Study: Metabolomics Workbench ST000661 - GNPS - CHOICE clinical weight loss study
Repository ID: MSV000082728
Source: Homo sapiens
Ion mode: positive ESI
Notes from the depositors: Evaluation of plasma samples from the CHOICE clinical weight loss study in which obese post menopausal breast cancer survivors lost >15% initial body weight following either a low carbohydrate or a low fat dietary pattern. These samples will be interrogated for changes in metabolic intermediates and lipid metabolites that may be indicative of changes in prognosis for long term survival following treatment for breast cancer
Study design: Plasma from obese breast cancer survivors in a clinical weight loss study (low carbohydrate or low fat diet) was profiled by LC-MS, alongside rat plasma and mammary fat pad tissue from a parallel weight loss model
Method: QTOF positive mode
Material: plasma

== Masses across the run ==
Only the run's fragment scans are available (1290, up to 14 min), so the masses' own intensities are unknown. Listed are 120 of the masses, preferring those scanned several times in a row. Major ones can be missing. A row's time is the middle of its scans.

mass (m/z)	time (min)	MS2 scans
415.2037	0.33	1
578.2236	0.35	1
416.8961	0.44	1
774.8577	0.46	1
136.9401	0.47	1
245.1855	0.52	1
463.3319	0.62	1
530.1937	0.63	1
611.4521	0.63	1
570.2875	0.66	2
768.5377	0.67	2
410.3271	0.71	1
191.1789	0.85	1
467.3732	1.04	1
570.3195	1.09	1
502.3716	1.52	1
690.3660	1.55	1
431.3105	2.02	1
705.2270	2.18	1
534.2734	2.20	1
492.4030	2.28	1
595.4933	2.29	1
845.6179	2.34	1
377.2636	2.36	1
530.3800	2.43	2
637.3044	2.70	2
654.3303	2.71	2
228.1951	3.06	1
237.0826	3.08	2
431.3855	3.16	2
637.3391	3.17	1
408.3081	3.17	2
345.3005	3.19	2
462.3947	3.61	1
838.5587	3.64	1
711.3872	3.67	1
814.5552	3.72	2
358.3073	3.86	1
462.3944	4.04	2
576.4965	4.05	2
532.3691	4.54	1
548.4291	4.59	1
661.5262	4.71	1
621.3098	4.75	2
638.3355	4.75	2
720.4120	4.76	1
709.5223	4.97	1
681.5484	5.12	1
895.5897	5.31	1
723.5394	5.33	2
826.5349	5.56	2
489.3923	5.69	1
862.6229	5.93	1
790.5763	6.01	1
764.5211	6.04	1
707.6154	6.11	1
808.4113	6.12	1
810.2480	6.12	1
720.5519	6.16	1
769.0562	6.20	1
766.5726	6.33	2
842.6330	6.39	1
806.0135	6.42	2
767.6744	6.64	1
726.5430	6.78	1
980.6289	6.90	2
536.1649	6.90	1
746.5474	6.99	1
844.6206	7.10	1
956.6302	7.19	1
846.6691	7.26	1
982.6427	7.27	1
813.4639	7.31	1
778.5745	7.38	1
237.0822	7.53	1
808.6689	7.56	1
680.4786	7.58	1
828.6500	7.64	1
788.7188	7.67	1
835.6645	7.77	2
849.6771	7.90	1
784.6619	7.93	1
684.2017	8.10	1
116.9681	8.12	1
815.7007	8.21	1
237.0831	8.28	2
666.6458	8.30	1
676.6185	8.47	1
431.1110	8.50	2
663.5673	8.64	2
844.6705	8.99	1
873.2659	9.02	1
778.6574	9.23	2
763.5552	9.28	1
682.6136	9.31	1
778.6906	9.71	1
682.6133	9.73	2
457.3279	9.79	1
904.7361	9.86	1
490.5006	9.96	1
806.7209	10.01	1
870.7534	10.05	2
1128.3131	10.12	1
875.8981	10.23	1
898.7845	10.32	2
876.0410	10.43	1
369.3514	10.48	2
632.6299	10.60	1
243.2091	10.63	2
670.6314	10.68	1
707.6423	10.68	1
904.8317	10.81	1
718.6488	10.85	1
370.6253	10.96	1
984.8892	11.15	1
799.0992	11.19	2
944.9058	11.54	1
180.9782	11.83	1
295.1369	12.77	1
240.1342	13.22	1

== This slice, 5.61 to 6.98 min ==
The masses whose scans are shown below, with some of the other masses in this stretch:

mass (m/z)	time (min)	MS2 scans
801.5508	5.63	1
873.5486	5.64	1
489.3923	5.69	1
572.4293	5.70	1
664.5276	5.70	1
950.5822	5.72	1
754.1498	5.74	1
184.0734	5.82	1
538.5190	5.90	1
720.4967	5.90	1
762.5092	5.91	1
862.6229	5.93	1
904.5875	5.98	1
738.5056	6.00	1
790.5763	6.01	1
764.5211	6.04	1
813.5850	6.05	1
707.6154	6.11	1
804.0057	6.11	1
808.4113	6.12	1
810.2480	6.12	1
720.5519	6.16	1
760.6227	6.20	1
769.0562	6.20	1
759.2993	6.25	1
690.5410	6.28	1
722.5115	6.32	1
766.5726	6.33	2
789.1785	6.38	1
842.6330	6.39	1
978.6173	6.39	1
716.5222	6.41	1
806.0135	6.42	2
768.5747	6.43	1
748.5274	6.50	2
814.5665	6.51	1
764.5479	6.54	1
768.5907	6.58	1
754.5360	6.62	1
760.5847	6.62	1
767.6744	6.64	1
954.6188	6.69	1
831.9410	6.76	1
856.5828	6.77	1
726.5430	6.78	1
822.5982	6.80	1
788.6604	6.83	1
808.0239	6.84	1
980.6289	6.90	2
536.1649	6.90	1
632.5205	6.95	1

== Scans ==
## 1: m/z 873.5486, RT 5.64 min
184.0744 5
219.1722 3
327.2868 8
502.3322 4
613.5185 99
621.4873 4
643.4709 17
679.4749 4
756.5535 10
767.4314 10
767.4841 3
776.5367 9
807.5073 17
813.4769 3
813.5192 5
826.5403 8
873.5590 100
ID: Probably PI 37:4, C46H81O13P, as [M+H]+.
Assigned peaks: m/z 613.5185 C40H69O4+; m/z 873.5590 C46H82O13P+ (precursor)

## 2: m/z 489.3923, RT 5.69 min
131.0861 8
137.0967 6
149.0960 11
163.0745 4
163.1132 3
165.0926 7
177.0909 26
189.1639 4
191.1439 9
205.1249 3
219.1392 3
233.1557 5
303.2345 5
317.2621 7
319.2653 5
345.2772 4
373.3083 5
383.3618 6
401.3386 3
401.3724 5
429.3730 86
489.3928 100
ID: Composition C31H53O4+; not identified further.
Assigned peaks: m/z 131.0861 C10H11+; m/z 137.0967 C9H13O+; m/z 149.0960 C10H13O+; m/z 163.0745 C10H11O2+; m/z 177.0909 C11H13O2+; m/z 189.1639 C14H21+; m/z 191.1439 C13H19O+; m/z 345.2772 C23H37O2+; m/z 373.3083 C25H41O2+; m/z 429.3730 C29H49O2+; m/z 489.3928 C31H53O4+ (precursor)

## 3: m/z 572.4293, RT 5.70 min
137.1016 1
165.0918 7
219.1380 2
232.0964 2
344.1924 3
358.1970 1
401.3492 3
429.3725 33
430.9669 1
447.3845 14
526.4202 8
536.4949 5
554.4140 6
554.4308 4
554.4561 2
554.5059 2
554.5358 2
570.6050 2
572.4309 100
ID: Ion formula probably C33H59NNaO5+. Another ion of the same compound would help confirm this.
Assigned peaks: m/z 165.0918 C10H13O2+; m/z 219.1380 C14H19O2+; m/z 232.0964 C13H14NO3+; m/z 447.3845 C29H51O3+; m/z 526.4202 C32H57NNaO3+; m/z 572.4309 C33H59NNaO5+ (precursor)

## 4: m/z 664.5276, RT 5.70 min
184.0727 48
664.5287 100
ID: C36H75NO7P+; most likely C36H74NO7P as [M+H]+. No structure assigned. Likely class: Glycerophospholipids.
Assigned peaks: m/z 184.0727 C5H15NO4P+; m/z 664.5287 C36H75NO7P+ (precursor)

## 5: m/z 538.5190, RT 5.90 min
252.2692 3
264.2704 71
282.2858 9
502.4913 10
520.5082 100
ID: Composition C34H68NO3+; not identified further. Another ion of the same compound would help confirm this.
Assigned peaks: m/z 520.5082 C34H66NO2+

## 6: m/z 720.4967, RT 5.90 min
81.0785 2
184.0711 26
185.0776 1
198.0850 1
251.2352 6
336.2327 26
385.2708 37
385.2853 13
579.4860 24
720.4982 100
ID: Composition C41H71NO7P+; not identified further. Likely class: Glycerophospholipids.
Assigned peaks: m/z 336.2327 C23H30NO+; m/z 385.2708 C18H42O6P+; m/z 385.2853 C22H42O3P+; m/z 720.4982 C41H71NO7P+ (precursor)

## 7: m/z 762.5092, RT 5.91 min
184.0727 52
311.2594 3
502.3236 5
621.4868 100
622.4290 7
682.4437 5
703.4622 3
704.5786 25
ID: Composition C43H73NO8P+; not identified further. Likely class: Glycerophospholipids.
Assigned peaks: m/z 184.0727 C5H15NO4P+; m/z 621.4868 C41H65O4+; m/z 682.4437 C37H65NO8P+

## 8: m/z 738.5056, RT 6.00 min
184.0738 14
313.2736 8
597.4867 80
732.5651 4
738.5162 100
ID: Composition C41H73NO8P+; not identified further. Likely class: Glycerophospholipids.
Assigned peaks: m/z 184.0738 C5H15NO4P+; m/z 313.2736 C19H37O3+; m/z 597.4867 C39H65O4+

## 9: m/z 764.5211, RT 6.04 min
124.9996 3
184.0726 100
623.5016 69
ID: Composition C43H75NO8P+; not identified further. Likely class: Glycerophospholipids.
Assigned peaks: m/z 184.0726 C5H15NO4P+

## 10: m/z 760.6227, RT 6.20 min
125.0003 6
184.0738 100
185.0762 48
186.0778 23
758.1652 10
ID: Level 3: PC O-35:1 | C43H86NO7P | [M+H]+. Only the total of carbons and double bonds is known.
Assigned peaks: m/z 125.0003 C2H6O4P+; m/z 184.0738 C5H15NO4P+

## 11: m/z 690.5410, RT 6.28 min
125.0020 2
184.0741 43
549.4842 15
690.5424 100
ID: Level 3: PC O-30:1 | C38H76NO7P | [M+H]+.
Assigned peaks: m/z 184.0741 C5H15NO4P+; m/z 690.5424 C38H77NO7P+ (precursor)

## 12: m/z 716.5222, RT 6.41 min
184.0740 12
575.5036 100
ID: Composition C39H75NO8P+; not identified further. Likely class: Glycerophospholipids.
Assigned peaks: m/z 184.0740 C5H15NO4P+; m/z 575.5036 C37H67O4+

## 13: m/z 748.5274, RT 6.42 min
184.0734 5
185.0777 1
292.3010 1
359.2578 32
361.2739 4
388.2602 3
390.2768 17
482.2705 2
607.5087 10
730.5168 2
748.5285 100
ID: Composition C43H75NO7P+; not identified further. Likely class: Glycerophospholipids.
Assigned peaks: m/z 184.0734 C5H15NO4P+; m/z 292.3010 C20H38N+; m/z 359.2578 C23H35O3+; m/z 361.2739 C23H37O3+; m/z 388.2602 C20H39NO4P+; m/z 390.2768 C20H41NO4P+; m/z 607.5087 C41H67O3+; m/z 730.5168 C43H73NO6P+; m/z 748.5285 C43H75NO7P+ (precursor)

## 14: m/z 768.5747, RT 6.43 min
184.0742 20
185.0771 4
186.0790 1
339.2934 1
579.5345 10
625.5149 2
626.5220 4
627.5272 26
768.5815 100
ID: Level 4: C40H83NO10P+.
Assigned peaks: m/z 184.0742 C5H15NO4P+; m/z 579.5345 C37H71O4+; m/z 625.5149 C34H74O7P+; m/z 768.5815 C40H83NO10P+ (precursor)

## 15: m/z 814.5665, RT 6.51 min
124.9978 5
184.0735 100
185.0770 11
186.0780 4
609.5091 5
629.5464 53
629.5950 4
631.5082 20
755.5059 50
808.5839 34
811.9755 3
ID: Ion formula probably C46H82NNaO7P+. Likely class: Glycerophospholipids.
Assigned peaks: m/z 629.5464 C39H74NaO4+

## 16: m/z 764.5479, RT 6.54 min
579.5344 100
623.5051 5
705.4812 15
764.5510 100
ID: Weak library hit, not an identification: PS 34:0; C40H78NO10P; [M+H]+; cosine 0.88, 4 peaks.

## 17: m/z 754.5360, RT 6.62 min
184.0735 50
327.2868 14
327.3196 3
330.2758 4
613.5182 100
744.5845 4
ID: Composition C42H77NO8P+; not identified further. Likely class: Glycerophospholipids.
Assigned peaks: m/z 184.0735 C5H15NO4P+; m/z 613.5182 C40H69O4+

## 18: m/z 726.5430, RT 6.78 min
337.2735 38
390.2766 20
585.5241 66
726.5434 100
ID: Lipid PE O-36:4 (C41H76NO7P, [M+H]+); chains and positions are not fixed.
Assigned peaks: m/z 337.2735 C21H37O3+; m/z 390.2766 C20H41NO4P+; m/z 585.5241 C39H69O3+; m/z 726.5434 C41H77NO7P+ (precursor)

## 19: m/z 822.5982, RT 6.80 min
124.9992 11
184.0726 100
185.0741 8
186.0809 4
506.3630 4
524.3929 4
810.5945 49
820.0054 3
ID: Composition C47H85NO8P+; not identified further. Likely class: Glycerophospholipids.
Assigned peaks: m/z 124.9992 C2H6O4P+; m/z 184.0726 C5H15NO4P+

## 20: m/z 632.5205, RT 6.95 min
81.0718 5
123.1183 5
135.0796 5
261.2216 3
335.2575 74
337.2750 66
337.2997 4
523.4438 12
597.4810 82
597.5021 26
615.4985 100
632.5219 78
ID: C39H70NO5+; most likely C39H66O5 as [M+NH4]+. No structure assigned. Likely class: Glycerolipids.
Assigned peaks: m/z 135.0796 C9H11O+; m/z 335.2575 C21H35O3+; m/z 337.2750 C21H37O3+; m/z 615.4985 C39H67O5+; m/z 632.5219 C39H70NO5+ (precursor)

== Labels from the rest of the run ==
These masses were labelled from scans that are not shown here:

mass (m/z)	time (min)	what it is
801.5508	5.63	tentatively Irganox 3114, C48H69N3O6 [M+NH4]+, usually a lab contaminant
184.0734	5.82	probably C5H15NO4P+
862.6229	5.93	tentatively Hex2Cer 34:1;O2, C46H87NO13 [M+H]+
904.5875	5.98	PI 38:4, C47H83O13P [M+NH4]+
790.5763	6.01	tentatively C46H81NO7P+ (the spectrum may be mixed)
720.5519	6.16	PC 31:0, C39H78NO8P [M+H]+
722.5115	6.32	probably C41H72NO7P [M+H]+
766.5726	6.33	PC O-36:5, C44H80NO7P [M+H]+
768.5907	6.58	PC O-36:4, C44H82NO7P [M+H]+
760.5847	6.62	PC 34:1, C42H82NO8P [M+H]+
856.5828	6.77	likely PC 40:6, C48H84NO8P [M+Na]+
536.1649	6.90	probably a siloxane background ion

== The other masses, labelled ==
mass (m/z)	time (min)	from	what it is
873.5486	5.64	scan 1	likely PI 37:4, C46H81O13P [M+H]+
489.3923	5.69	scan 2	C31H53O4+
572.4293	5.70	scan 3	tentatively C33H59NNaO5+
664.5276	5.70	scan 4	probably C36H74NO7P [M+H]+
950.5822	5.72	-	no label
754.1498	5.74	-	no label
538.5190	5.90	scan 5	probably C34H68NO3+
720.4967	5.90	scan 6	C41H71NO7P+
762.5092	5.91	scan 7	C43H73NO8P+
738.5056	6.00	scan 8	C41H73NO8P+
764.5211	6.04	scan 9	C43H75NO8P+
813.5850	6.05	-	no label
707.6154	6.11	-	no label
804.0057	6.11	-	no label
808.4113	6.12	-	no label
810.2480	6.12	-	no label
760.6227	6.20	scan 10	PC O-35:1, C43H86NO7P [M+H]+
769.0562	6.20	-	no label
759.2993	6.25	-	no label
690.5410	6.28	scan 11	PC O-30:1, C38H76NO7P [M+H]+
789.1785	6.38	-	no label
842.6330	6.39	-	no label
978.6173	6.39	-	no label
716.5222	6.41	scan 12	C39H75NO8P+
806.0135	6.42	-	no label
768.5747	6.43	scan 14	C40H83NO10P+
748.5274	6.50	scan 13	C43H75NO7P+
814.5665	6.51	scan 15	tentatively C46H82NNaO7P+
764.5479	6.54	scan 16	no label
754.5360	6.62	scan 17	C42H77NO8P+
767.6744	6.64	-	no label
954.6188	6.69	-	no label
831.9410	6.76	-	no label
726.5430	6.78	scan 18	PE O-36:4, C41H76NO7P [M+H]+
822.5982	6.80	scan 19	C47H85NO8P+
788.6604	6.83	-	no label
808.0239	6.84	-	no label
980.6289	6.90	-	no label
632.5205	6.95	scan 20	probably C39H66O5 [M+NH4]+